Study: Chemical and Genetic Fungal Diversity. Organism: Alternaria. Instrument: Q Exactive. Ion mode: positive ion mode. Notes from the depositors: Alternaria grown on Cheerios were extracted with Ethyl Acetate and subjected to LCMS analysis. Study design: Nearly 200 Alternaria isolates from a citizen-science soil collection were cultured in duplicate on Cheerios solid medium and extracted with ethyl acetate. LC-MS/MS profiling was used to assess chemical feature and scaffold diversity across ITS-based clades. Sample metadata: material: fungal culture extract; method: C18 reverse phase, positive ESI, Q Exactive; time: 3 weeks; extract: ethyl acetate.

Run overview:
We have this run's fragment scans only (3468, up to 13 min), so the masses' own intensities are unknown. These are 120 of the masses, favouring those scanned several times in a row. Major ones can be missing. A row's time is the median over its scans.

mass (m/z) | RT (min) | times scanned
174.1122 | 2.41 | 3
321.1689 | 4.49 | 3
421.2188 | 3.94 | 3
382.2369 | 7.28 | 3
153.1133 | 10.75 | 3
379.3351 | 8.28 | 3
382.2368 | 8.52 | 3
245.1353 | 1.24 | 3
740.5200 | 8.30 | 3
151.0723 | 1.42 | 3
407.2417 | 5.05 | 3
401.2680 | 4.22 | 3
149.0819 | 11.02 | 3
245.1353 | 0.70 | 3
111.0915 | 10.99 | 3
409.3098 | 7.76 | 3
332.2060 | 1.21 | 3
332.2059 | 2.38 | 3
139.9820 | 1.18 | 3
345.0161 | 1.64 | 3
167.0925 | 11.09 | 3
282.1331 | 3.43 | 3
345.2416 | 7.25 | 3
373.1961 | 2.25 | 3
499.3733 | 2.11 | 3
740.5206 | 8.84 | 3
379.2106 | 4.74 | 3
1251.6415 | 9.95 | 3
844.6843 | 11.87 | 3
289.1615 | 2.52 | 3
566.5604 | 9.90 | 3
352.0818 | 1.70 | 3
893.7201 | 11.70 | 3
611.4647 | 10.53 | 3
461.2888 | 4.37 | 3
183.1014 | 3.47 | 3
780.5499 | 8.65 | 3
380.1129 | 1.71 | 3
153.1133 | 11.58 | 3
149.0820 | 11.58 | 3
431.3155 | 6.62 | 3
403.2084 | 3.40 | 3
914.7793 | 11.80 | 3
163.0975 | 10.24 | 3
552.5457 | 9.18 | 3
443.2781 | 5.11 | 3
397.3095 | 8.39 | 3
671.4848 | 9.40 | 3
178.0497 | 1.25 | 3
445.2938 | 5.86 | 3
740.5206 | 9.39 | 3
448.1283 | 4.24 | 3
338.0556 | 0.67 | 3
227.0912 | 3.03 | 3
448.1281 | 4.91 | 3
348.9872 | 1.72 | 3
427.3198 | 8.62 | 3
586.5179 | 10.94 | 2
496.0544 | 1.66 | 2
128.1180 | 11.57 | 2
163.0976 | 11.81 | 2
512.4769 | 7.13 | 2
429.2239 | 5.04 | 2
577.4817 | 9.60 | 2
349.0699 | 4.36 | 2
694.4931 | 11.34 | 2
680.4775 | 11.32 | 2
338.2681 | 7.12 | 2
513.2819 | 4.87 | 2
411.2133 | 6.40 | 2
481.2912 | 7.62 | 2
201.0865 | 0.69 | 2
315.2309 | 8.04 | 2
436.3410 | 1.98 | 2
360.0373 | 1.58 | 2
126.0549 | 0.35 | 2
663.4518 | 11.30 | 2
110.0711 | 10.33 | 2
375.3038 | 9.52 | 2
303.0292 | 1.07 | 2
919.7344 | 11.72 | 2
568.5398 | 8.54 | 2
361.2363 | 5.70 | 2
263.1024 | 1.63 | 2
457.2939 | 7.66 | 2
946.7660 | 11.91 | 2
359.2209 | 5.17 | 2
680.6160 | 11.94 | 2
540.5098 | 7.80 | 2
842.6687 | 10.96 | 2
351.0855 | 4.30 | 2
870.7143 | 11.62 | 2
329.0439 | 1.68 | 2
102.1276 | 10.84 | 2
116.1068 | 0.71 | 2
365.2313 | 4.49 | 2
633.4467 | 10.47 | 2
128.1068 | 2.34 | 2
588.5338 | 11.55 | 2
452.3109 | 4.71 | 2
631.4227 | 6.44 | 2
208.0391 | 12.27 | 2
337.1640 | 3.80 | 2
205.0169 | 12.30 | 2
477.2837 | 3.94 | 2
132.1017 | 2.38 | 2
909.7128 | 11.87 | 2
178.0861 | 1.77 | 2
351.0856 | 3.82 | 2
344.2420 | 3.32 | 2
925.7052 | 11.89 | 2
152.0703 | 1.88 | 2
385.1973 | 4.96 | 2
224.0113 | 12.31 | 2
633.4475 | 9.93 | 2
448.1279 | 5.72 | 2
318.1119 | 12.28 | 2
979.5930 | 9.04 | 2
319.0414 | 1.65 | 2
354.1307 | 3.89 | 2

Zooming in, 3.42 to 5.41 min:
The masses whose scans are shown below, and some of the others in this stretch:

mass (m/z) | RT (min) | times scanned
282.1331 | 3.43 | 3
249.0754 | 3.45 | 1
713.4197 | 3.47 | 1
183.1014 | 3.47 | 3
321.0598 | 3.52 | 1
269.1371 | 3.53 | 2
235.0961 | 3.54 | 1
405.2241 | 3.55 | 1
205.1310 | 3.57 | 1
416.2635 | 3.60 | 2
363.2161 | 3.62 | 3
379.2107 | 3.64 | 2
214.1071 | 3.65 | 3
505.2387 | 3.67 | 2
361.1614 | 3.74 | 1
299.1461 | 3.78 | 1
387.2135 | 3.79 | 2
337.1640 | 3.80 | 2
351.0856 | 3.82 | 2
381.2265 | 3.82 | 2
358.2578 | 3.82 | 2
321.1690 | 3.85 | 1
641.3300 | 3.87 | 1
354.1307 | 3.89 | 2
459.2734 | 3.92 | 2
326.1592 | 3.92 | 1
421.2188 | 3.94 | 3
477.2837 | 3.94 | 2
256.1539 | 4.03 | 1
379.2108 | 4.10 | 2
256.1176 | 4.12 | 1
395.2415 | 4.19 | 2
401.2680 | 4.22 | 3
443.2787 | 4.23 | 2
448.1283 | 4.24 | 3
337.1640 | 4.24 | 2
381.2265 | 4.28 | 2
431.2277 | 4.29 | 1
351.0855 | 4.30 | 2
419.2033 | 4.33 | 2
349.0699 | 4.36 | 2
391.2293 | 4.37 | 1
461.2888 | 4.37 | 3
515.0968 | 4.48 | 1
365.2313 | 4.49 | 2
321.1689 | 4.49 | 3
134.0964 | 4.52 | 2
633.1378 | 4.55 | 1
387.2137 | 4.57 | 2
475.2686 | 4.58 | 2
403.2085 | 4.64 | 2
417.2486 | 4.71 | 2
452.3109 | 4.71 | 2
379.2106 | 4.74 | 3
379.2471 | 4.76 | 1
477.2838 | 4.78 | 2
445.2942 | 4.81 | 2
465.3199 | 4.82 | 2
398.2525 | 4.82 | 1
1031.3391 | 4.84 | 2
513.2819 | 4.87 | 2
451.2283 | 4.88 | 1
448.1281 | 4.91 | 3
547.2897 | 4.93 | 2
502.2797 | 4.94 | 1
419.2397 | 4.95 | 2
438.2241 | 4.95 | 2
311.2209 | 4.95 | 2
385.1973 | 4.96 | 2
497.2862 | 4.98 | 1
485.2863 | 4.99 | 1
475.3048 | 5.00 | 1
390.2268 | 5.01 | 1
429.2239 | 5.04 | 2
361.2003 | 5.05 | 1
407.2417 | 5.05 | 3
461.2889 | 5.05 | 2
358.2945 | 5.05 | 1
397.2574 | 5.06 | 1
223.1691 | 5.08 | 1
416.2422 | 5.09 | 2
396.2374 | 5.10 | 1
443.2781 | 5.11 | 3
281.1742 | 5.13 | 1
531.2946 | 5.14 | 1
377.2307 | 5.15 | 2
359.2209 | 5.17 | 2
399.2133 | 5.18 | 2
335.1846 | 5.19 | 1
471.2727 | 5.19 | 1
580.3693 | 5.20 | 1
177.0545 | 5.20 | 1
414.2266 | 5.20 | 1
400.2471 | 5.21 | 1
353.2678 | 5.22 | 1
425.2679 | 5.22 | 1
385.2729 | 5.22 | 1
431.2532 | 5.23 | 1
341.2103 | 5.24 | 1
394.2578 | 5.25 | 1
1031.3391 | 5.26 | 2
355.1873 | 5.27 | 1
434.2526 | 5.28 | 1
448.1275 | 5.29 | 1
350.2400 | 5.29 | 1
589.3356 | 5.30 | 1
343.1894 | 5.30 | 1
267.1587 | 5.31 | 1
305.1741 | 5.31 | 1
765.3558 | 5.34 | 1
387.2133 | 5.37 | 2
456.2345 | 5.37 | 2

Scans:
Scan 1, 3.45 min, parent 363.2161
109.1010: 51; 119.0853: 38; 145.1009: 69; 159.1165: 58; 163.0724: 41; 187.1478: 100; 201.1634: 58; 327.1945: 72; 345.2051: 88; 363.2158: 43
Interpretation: Ion formula C21H31O5+; adduct and structure open. (p = 1.00).
Peaks:
  109.1010 C8H13+
  119.0853 C9H11+
  145.1009 C11H13+
  159.1165 C12H15+
  187.1478 C14H19+
  201.1634 C15H21+
  327.1945 C21H27O3+
  345.2051 C21H29O4+
  363.2158 precursor

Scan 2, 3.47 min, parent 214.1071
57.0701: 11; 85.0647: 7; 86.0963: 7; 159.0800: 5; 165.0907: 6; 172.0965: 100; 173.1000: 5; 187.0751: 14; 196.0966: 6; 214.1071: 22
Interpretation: Ion formula C10H16NO4+; adduct and structure open. (p = 1.00).
Peaks:
  57.0701 C4H9+
  85.0647 C5H9O+
  86.0963 C5H12N+
  172.0965 C8H14NO3+
  196.0966 C10H14NO3+
  214.1071 precursor

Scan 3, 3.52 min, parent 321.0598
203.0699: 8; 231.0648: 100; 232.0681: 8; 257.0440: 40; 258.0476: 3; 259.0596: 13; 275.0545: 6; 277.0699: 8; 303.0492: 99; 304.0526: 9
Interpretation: Ion C15H13O8+, likely [M+H]+ of C15H12O8; structure open. (p = 0.99).
Peaks:
  203.0699 C12H11O3+
  231.0648 C13H11O4+
  257.0440 C14H9O5+
  259.0596 C14H11O5+
  275.0545 C14H11O6+
  277.0699 C14H13O6+
  303.0492 C15H11O7+

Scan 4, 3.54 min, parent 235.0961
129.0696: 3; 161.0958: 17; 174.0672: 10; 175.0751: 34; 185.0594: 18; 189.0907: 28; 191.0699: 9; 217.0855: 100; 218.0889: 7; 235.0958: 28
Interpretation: Ion formula C13H15O4+; adduct and structure open. (p = 1.00).
Peaks:
  161.0958 C11H13O+
  175.0751 C11H11O2+
  185.0594 C12H9O2+
  189.0907 C12H13O2+
  191.0699 C11H11O3+
  217.0855 C13H13O3+
  235.0958 precursor

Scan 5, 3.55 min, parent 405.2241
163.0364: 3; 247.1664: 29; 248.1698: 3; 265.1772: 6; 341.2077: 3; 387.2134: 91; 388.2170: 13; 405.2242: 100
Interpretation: Ion C21H34NaO6+, likely [M+Na]+ of C21H34O6; structure open. (p = 0.95). Class: Prenol lipids.
Peaks:
  247.1664 C14H24NaO2+
  265.1772 C14H26NaO3+
  387.2134 C21H32NaO5+
  405.2242 precursor

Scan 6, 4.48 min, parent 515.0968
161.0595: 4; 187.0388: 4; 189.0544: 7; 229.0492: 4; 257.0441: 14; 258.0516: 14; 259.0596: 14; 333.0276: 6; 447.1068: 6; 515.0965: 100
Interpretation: Ion formula C28H19O10+; adduct and structure open. (p = 0.99).
Peaks:
  161.0595 C10H9O2+
  187.0388 C11H7O3+
  189.0544 C11H9O3+
  229.0492 C13H9O4+
  257.0441 C14H9O5+
  258.0516 C14H10O5+•
  259.0596 C14H11O5+
  515.0965 precursor

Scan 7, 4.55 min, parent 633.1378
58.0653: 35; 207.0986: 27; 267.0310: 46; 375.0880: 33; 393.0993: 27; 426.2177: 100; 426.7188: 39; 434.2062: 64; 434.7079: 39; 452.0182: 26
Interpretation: Small ions: 58.0653 C3H8N+.

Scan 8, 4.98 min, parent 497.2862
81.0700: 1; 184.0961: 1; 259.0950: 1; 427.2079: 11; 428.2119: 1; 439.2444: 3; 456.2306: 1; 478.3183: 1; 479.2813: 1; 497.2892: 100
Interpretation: Ion C28H42NaO6+, likely [M+Na]+ of C28H42O6; structure open. (p = 0.92).
Peaks:
  81.0700 C6H9+
  427.2079 C23H32NaO6+
  439.2444 C25H36NaO5+
  497.2892 precursor

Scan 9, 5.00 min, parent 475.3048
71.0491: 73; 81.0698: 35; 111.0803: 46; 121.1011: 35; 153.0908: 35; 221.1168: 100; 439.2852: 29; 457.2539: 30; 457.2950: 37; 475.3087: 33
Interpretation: Appears at about the same time as scan 8, and together they fit one molecule, C28H42O6, as [M+Na]+ there and [M+H]+ here. So this ion is probably C28H43O6+.
Peaks:
  71.0491 C4H7O+
  81.0698 C6H9+
  111.0803 C7H11O+
  153.0908 C9H13O2+
  221.1168 C13H17O3+
  439.2852 C28H39O4+
  457.2950 C28H41O5+
  475.3087 precursor

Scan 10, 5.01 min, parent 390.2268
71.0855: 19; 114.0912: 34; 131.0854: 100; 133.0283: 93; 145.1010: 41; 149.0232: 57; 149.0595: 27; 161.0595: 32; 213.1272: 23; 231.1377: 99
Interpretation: Ion formula C22H32NO5+; adduct and structure open. (p = 1.00). Class: Naphthofurans.
Peaks:
  71.0855 C5H11+
  114.0912 C6H12NO+
  131.0854 C10H11+
  133.0283 C8H5O2+
  145.1010 C11H13+
  149.0232 C8H5O3+
  149.0595 C9H9O2+
  161.0595 C10H9O2+
  213.1272 C15H17O+
  231.1377 C15H19O2+

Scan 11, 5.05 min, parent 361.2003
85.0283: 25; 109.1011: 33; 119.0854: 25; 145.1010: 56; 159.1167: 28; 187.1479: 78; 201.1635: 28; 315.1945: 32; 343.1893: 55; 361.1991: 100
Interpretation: Ion formula C21H29O5+; adduct and structure open. (p = 1.00).
Peaks:
  85.0283 C4H5O2+
  109.1011 C8H13+
  119.0854 C9H11+
  145.1010 C11H13+
  159.1167 C12H15+
  187.1479 C14H19+
  201.1635 C15H21+
  315.1945 C20H27O3+
  343.1893 C21H27O4+
  361.1991 precursor

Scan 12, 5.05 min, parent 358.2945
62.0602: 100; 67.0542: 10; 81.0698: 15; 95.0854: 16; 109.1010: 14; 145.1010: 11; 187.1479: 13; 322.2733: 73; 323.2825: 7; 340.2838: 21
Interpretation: Ion formula C20H40NO4+; adduct and structure open. (p = 0.99).
Peaks:
  62.0602 C2H8NO+
  67.0542 C5H7+
  81.0698 C6H9+
  95.0854 C7H11+
  109.1010 C8H13+
  145.1010 C11H13+
  187.1479 C14H19+
  322.2733 C20H36NO2+
  340.2838 C20H38NO3+

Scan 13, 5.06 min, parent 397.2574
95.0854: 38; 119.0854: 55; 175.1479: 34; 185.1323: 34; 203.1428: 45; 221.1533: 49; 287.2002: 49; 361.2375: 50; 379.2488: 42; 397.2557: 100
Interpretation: Ion formula C22H37O6+; adduct and structure open. (p = 0.95).
Peaks:
  95.0854 C7H11+
  119.0854 C9H11+
  175.1479 C13H19+
  185.1323 C14H17+
  203.1428 C14H19O+
  221.1533 C14H21O2+
  287.2002 C19H27O2+
  361.2375 C22H33O4+
  397.2557 precursor

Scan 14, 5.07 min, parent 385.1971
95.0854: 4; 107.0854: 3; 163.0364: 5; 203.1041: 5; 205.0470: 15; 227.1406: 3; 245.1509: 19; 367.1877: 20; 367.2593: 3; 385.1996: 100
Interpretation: Ion C21H30NaO5+, likely [M+Na]+ of C21H30O5; structure open. (p = 0.94).
Peaks:
  95.0854 C7H11+
  107.0854 C8H11+
  163.0364 C7H8NaO3+
  203.1041 C11H16NaO2+
  205.0470 C9H10NaO4+
  227.1406 C14H20NaO+
  245.1509 C14H22NaO2+
  367.1877 C21H28NaO4+
  385.1996 precursor

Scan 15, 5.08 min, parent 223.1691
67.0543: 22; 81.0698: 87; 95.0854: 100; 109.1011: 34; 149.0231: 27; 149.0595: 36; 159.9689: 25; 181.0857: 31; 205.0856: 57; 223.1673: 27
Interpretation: Ion formula C14H23O2+; adduct and structure open. (p = 1.00).
Peaks:
  67.0543 C5H7+
  81.0698 C6H9+
  95.0854 C7H11+
  109.1011 C8H13+
  223.1673 precursor

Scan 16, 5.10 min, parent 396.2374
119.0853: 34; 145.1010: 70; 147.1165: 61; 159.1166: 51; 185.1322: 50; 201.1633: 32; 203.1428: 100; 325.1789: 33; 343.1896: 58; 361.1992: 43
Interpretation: Ion formula C21H34NO6+; adduct and structure open. (p = 1.00).
Peaks:
  119.0853 C9H11+
  145.1010 C11H13+
  147.1165 C11H15+
  159.1166 C12H15+
  185.1322 C14H17+
  201.1633 C15H21+
  203.1428 C14H19O+
  325.1789 C21H25O3+
  343.1896 C21H27O4+
  361.1992 C21H29O5+

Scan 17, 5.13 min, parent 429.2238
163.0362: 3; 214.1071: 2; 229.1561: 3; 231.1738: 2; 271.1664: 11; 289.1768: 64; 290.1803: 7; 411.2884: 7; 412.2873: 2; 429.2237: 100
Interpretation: Ion C23H34NaO6+, likely [M+Na]+ of C23H34O6; structure open. (p = 0.94).
Peaks:
  163.0362 C7H8NaO3+
  229.1561 C14H22NaO+
  271.1664 C16H24NaO2+
  289.1768 C16H26NaO3+
  429.2237 precursor

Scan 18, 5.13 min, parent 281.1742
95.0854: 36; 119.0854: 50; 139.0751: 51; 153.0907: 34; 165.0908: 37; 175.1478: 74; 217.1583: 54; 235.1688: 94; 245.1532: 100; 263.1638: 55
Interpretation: Ion C16H25O4+, likely [M+H]+ of C16H24O4; structure open. (p = 0.97).
Peaks:
  95.0854 C7H11+
  119.0854 C9H11+
  139.0751 C8H11O2+
  153.0907 C9H13O2+
  165.0908 C10H13O2+
  175.1478 C13H19+
  217.1583 C15H21O+
  235.1688 C15H23O2+
  245.1532 C16H21O2+
  263.1638 C16H23O3+
Ranked candidates for C16H24O4 [M+H]+:
  CC1CCCC=CC2CC(O)CC2C(O)C=CC(=O)O1 0.24
  CC12CCC3C(C)(C(=O)O)CCCC3(C)C1CC(=O)O2 0.03
  not listed 0.73

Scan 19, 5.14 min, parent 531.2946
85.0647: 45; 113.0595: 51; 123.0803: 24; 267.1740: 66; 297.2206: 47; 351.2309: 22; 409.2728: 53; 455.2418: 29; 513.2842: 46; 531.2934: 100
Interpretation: Ion formula C30H43O8+; adduct and structure open. (p = 0.98).
Peaks:
  85.0647 C5H9O+
  113.0595 C6H9O2+
  123.0803 C8H11O+
  267.1740 C19H23O+
  297.2206 C21H29O+
  351.2309 C24H31O2+
  409.2728 C27H37O3+
  455.2418 C27H35O6+
  513.2842 C30H41O7+
  531.2934 precursor

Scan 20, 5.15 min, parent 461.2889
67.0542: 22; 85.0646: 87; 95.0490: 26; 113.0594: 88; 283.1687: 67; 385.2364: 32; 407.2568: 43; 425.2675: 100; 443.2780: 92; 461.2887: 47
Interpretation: Ion formula C27H41O6+; adduct and structure open. (p = 1.00).
Peaks:
  67.0542 C5H7+
  85.0646 C5H9O+
  95.0490 C6H7O+
  113.0594 C6H9O2+
  283.1687 C19H23O2+
  385.2364 C24H33O4+
  407.2568 C27H35O3+
  425.2675 C27H37O4+
  443.2780 C27H39O5+
  461.2887 precursor

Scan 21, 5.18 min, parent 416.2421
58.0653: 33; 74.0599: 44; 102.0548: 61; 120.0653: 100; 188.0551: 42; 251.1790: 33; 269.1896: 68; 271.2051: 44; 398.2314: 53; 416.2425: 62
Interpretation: Ion C24H34NO5+, likely [M+H]+ of C24H33NO5; structure open. (p = 0.77).
Peaks:
  58.0653 C3H8N+
  74.0599 C3H8NO+
  102.0548 C4H8NO2+
  120.0653 C4H10NO3+
  188.0551 C7H10NO5+
  251.1790 C19H23+
  269.1896 C19H25O+
  271.2051 C19H27O+
  398.2314 C24H32NO4+
  416.2425 precursor

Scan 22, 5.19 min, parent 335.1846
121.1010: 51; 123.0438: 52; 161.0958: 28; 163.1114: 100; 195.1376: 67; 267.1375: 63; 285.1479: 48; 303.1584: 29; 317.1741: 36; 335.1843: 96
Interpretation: Ion formula C19H27O5+; adduct and structure open. (p = 1.00).
Peaks:
  123.0438 C7H7O2+
  161.0958 C11H13O+
  163.1114 C11H15O+
  195.1376 C12H19O2+
  267.1375 C18H19O2+
  285.1479 C18H21O3+
  303.1584 C18H23O4+
  317.1741 C19H25O4+
  335.1843 precursor

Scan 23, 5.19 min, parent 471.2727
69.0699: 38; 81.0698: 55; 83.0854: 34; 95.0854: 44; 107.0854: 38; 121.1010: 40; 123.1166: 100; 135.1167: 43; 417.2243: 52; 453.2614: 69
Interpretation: Ion formula C28H39O6+; adduct and structure open. (p = 0.97).
Peaks:
  69.0699 C5H9+
  81.0698 C6H9+
  83.0854 C6H11+
  95.0854 C7H11+
  107.0854 C8H11+
  123.1166 C9H15+
  135.1167 C10H15+
  453.2614 C28H37O5+

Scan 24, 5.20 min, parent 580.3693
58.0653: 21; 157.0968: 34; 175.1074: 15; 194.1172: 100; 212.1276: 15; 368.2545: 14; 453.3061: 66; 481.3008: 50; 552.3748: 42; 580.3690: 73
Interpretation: Neutral formula C29H49N5O7 ([M+H]+); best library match 3-L-Valinedestruxin B, SMILES CCC(C)C1NC(=O)C2CCCN2C(=O)C(CC(C)C)OC(=O)CCNC(=O)C(C)N(C)C(=O)C(C(C)C)NC1=O. Isomers are not excluded. Belongs to Peptidomimetics.
Peaks:
  58.0653 C3H8N+
  157.0968 C7H13N2O2+
  175.1074 C7H15N2O3+
  194.1172 C11H16NO2+
  212.1276 C11H18NO3+
  368.2545 C19H34N3O4+
  453.3061 C23H41N4O5+
  481.3008 C24H41N4O6+
  552.3748 C28H50N5O6+
  580.3690 precursor

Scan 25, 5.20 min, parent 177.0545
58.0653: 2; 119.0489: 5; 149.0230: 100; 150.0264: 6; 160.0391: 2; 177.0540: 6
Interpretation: Ion formula C10H9O3+; adduct and structure open. May be an in-source fragment. (p = 0.96).
Peaks:
  119.0489 C8H7O+
  149.0230 C8H5O3+
  177.0540 precursor

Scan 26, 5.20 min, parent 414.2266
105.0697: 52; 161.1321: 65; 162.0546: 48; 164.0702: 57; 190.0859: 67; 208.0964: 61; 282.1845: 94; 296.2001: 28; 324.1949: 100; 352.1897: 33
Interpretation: Ion formula C24H32NO5+; adduct and structure open. (p = 0.99).
Peaks:
  105.0697 C8H9+
  161.1321 C12H17+
  162.0546 C9H8NO2+
  164.0702 C9H10NO2+
  190.0859 C11H12NO2+
  208.0964 C11H14NO3+
  282.1845 C19H24NO+
  296.2001 C20H26NO+
  324.1949 C21H26NO2+
  352.1897 C22H26NO3+

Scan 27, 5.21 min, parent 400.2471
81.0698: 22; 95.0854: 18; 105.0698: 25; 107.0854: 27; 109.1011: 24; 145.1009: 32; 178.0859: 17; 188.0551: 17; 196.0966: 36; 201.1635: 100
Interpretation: Formula C24H33NO4, ion [M+H]+. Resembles Altersetin (CC=CC=CC1C=CC2CC(C)CCC2C1(C)C(O)=C1C(=O)C(C(C)O)N=C1O) but not peak for peak; possibly an isomer. Ambiguous: CC=CC=CC1C=CC2CC(C)CCC2C1(C)C(=O)c1c(O)[nH]c(C(C)O)c1O fits too. Class: Organoheterocyclic compounds / Pyrrolines.
Peaks:
  81.0698 C6H9+
  95.0854 C7H11+
  105.0698 C8H9+
  107.0854 C8H11+
  109.1011 C8H13+
  145.1009 C11H13+
  178.0859 C10H12NO2+
  196.0966 C10H14NO3+
  201.1635 C15H21+

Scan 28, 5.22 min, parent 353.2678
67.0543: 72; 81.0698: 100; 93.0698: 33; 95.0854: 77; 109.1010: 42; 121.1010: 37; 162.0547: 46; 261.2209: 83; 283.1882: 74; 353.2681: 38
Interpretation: [M+H]+ of MG 18:3, C21H36O4. (p = 0.91).
Peaks:
  67.0543 C5H7+
  81.0698 C6H9+
  93.0698 C7H9+
  95.0854 C7H11+
  109.1010 C8H13+
  261.2209 C18H29O+
  353.2681 precursor

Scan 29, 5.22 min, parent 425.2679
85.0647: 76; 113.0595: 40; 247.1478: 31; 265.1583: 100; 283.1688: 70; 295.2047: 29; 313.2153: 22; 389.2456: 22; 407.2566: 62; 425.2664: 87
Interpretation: Ion formula probably C27H37O4+. (p = 0.83).
Peaks:
  85.0647 C5H9O+
  113.0595 C6H9O2+
  247.1478 C19H19+
  265.1583 C19H21O+
  283.1688 C19H23O2+
  295.2047 C21H27O+
  313.2153 C21H29O2+
  389.2456 C27H33O2+
  407.2566 C27H35O3+
  425.2664 precursor

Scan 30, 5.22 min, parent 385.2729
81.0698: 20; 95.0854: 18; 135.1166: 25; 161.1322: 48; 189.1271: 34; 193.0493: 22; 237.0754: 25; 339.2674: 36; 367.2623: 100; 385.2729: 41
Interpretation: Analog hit: Methyl Deoxycholate | COC(=O)CCC(C)C1CCC2C3CCC4CC(O)CCC4(C)C3CC(O)C12C | [M+H-H2O]+ | delta -4.0313 | -H4. Ion formula C25H37O3+. Treat the relationship as a lead only.
Peaks:
  81.0698 C6H9+
  95.0854 C7H11+
  135.1166 C10H15+
  161.1322 C12H17+
  339.2674 C24H35O+
  367.2623 C25H35O2+
  385.2729 precursor

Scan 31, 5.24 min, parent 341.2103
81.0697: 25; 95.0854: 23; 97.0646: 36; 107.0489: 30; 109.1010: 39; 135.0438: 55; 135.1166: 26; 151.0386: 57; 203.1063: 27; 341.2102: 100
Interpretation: Ion formula C22H29O3+; adduct and structure open. (p = 1.00).
Peaks:
  81.0697 C6H9+
  95.0854 C7H11+
  97.0646 C6H9O+
  107.0489 C7H7O+
  109.1010 C8H13+
  135.0438 C8H7O2+
  135.1166 C10H15+
  151.0386 C8H7O3+
  203.1063 C13H15O2+
  341.2102 precursor

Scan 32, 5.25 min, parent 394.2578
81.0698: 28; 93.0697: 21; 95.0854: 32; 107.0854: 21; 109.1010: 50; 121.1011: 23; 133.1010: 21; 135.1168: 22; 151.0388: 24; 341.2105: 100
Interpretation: Ion C22H36NO5+, likely [M+NH4]+ of C22H32O5; structure open. (p = 0.98).
Peaks:
  81.0698 C6H9+
  93.0697 C7H9+
  95.0854 C7H11+
  107.0854 C8H11+
  109.1010 C8H13+
  133.1010 C10H13+
  135.1168 C10H15+
  151.0388 C8H7O3+
  341.2105 C22H29O3+

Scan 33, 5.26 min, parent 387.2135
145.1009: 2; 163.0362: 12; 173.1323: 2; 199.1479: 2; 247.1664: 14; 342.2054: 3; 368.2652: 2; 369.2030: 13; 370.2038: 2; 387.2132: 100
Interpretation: Ion C21H32NaO5+, likely [M+Na]+ of C21H32O5; structure open. (p = 0.96).
Peaks:
  145.1009 C11H13+
  163.0362 C7H8NaO3+
  173.1323 C13H17+
  199.1479 C15H19+
  247.1664 C14H24NaO2+
  369.2030 C21H30NaO4+
  387.2132 precursor

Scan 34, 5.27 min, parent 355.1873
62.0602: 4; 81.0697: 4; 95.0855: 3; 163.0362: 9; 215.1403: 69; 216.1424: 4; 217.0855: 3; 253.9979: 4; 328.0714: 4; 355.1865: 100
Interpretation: Ion C20H28NaO4+, likely [M+Na]+ of C20H28O4; structure open. (p = 0.96).
Peaks:
  81.0697 C6H9+
  95.0855 C7H11+
  163.0362 C7H8NaO3+
  215.1403 C13H20NaO+
  217.0855 C13H13O3+
  355.1865 precursor

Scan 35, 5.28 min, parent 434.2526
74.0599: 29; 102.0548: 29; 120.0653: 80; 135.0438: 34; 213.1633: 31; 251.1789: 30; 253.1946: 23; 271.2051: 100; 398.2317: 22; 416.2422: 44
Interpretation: Ion C24H36NO6+, likely [M+H]+ of C24H35NO6; structure open. (p = 0.89).
Peaks:
  74.0599 C3H8NO+
  102.0548 C4H8NO2+
  120.0653 C4H10NO3+
  135.0438 C8H7O2+
  213.1633 C16H21+
  251.1789 C19H23+
  253.1946 C19H25+
  271.2051 C19H27O+
  398.2317 C24H32NO4+
  416.2422 C24H34NO5+

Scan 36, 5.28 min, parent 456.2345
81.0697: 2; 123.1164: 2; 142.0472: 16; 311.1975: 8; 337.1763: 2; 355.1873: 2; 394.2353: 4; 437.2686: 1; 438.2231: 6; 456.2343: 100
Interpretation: Ion C24H35NNaO6+, likely [M+Na]+ of C24H35NO6; structure open. (p = 0.98).
Peaks:
  81.0697 C6H9+
  123.1164 C9H15+
  142.0472 C4H9NNaO3+
  311.1975 C19H28NaO2+
  337.1763 C20H26NaO3+
  355.1873 C20H28NaO4+
  394.2353 C23H33NNaO3+
  438.2231 C24H33NNaO5+
  456.2343 precursor

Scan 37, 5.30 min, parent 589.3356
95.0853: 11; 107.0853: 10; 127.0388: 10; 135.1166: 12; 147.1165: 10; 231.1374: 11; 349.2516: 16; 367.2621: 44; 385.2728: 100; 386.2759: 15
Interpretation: Ion C33H49O9+, likely [M+H]+ of C33H48O9; structure open. (p = 0.91).
Peaks:
  95.0853 C7H11+
  107.0853 C8H11+
  127.0388 C6H7O3+
  135.1166 C10H15+
  147.1165 C11H15+
  231.1374 C15H19O2+
  349.2516 C25H33O+
  367.2621 C25H35O2+
  385.2728 C25H37O3+

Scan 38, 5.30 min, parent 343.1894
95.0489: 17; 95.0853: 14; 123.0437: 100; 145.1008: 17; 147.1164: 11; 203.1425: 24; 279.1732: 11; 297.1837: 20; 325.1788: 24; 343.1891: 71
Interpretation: Ion formula C21H27O4+; adduct and structure open. (p = 1.00). Class: Prenol lipids.
Peaks:
  95.0489 C6H7O+
  95.0853 C7H11+
  123.0437 C7H7O2+
  145.1008 C11H13+
  147.1164 C11H15+
  203.1425 C14H19O+
  279.1732 C20H23O+
  297.1837 C20H25O2+
  325.1788 C21H25O3+
  343.1891 precursor

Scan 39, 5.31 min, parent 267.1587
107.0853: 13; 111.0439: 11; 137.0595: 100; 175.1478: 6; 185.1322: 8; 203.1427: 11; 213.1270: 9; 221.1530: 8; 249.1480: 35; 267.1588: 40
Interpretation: Ion formula C15H23O4+; adduct and structure open. (p = 1.00).
Peaks:
  107.0853 C8H11+
  111.0439 C6H7O2+
  137.0595 C8H9O2+
  175.1478 C13H19+
  185.1322 C14H17+
  203.1427 C14H19O+
  213.1270 C15H17O+
  221.1530 C14H21O2+
  249.1480 C15H21O3+
  267.1588 precursor

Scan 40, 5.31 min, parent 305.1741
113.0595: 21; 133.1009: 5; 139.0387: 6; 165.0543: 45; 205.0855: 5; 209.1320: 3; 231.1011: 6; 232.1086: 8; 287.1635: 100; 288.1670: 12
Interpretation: Ion formula C18H25O4+; adduct and structure open. (p = 1.00).
Peaks:
  113.0595 C6H9O2+
  133.1009 C10H13+
  139.0387 C7H7O3+
  165.0543 C9H9O3+
  205.0855 C12H13O3+
  231.1011 C14H15O3+
  287.1635 C18H23O3+

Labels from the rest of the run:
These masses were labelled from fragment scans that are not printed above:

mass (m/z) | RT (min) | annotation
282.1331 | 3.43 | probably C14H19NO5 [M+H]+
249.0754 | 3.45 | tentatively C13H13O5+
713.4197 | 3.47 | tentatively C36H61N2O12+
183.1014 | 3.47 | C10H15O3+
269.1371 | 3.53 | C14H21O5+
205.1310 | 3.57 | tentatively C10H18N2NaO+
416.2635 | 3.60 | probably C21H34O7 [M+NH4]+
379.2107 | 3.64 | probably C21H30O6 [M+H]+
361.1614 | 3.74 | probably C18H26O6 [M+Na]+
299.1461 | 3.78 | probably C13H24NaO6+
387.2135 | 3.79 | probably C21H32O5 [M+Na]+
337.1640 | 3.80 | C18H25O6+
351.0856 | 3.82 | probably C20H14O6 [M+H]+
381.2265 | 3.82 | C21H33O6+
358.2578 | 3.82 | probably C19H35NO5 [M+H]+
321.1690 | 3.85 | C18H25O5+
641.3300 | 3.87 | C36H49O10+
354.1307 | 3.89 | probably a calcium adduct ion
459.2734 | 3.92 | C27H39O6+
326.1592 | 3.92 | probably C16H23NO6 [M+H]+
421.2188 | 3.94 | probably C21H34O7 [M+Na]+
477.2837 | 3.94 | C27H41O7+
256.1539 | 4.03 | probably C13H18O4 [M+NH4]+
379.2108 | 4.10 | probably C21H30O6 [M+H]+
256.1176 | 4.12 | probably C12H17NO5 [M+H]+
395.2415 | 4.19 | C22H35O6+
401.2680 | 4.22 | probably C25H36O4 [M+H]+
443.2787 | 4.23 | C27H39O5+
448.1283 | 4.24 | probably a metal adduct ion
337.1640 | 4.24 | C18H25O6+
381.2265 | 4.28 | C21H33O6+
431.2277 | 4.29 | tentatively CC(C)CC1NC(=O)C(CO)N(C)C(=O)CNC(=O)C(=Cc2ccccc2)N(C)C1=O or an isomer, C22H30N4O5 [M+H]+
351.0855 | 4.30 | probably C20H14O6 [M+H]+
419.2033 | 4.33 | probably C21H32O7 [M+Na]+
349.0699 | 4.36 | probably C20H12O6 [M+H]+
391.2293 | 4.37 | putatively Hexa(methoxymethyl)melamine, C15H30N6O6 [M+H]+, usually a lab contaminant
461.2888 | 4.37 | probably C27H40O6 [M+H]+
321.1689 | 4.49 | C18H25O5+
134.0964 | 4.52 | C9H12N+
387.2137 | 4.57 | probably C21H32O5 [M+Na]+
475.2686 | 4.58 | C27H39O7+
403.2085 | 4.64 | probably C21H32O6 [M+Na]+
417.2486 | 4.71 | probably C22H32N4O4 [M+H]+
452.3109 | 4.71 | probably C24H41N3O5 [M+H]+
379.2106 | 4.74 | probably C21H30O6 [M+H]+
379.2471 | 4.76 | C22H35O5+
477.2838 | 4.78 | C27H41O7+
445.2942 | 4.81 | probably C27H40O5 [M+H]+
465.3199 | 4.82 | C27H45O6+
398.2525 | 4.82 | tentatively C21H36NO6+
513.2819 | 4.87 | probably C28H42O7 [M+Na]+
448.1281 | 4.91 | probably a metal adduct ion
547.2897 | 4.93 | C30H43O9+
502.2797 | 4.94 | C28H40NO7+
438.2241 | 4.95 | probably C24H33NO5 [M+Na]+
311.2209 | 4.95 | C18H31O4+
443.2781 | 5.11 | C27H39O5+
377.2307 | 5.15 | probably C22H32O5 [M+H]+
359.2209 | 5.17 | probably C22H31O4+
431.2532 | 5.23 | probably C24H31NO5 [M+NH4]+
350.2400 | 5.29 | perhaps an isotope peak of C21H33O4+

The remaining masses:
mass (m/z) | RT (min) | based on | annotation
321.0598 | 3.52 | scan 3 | probably C15H12O8 [M+H]+
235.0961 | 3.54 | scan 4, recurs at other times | C13H15O4+ (perhaps background, or a peak's tail)
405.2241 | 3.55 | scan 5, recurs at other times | probably C21H34O6 [M+Na]+ (perhaps background, or a peak's tail)
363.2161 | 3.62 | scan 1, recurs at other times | C21H31O5+ (perhaps background, or a peak's tail)
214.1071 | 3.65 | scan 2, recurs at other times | C10H16NO4+ (perhaps background, or a peak's tail)
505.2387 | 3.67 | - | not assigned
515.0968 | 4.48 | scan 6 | C28H19O10+
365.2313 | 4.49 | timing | probably [M+H]+ of the molecule that gives 387.2137 (C21H32O5)
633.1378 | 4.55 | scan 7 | not assigned
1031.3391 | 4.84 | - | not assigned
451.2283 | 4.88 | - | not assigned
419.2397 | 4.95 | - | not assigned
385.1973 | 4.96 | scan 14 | probably C21H30O5 [M+Na]+
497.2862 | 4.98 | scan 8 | probably C28H42O6 [M+Na]+
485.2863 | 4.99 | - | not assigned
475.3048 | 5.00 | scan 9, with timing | probably [M+H]+ of the molecule that gives 497.2862 (C28H42O6)
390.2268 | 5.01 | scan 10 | C22H32NO5+
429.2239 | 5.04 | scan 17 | probably C23H34O6 [M+Na]+
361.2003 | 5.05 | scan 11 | C21H29O5+
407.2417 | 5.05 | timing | probably [M+H]+ of the molecule that gives 429.2239 (C23H34O6)
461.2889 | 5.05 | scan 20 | C27H41O6+
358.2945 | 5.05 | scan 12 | C20H40NO4+
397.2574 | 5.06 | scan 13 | C22H37O6+
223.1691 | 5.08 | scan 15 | C14H23O2+
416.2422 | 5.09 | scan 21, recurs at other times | probably C24H33NO5 [M+H]+ (perhaps background, or a peak's tail)
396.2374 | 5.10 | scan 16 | C21H34NO6+
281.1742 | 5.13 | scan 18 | probably C16H24O4 [M+H]+
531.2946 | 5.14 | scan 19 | C30H43O8+
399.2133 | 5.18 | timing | probably [M+Na]+ of the molecule that gives 394.2578 (C22H32O5)
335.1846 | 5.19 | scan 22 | C19H27O5+
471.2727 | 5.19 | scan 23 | C28H39O6+
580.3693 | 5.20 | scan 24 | putatively 3-L-Valinedestruxin B or an isomer, C29H49N5O7 [M+H]+
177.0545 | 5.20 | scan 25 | C10H9O3+
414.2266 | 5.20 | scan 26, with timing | probably [M+H]+ of the molecule that gives 431.2532 (C24H31NO5)
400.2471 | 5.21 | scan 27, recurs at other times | tentatively Altersetin or an isomer, C24H33NO4 [M+H]+ (perhaps background, or a peak's tail)
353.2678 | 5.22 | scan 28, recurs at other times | MG 18:3, C21H36O4 [M+H]+ (perhaps background, or a peak's tail)
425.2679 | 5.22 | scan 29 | tentatively C27H37O4+
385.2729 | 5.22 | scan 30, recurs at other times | C25H37O3+ (perhaps background, or a peak's tail)
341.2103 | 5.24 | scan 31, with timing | probably [M+H-2H2O]+ of the molecule that gives 394.2578 (C22H32O5)
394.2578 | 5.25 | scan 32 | probably C22H32O5 [M+NH4]+
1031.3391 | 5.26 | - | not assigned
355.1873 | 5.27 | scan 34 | probably C20H28O4 [M+Na]+
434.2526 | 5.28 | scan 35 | probably C24H35NO6 [M+H]+
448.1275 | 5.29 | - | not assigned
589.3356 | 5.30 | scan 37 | probably C33H48O9 [M+H]+
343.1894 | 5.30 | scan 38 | C21H27O4+
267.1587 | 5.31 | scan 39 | C15H23O4+
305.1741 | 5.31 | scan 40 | C18H25O4+
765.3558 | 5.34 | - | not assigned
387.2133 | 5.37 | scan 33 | probably C21H32O5 [M+Na]+
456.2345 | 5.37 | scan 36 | probably C24H35NO6 [M+Na]+

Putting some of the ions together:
- At 4.57 min, 2 masses probably come from one molecule, C21H32O5: 387.2137 [M+Na]+ and 365.2313 [M+H]+.
- At 4.98 min, 2 masses probably come from one molecule, C28H42O6: 497.2862 [M+Na]+ and 475.3048 [M+H]+.
- At 5.04 min, 2 masses probably come from one molecule, C23H34O6: 429.2239 [M+Na]+ and 407.2417 [M+H]+.
- At 5.23 min, 2 masses probably come from one molecule, C24H31NO5: 431.2532 [M+NH4]+ and 414.2266 [M+H]+.
- At 5.25 min, 3 masses probably come from one molecule, C22H32O5: 394.2578 [M+NH4]+, 399.2133 [M+Na]+ and 341.2103 [M+H-2H2O]+.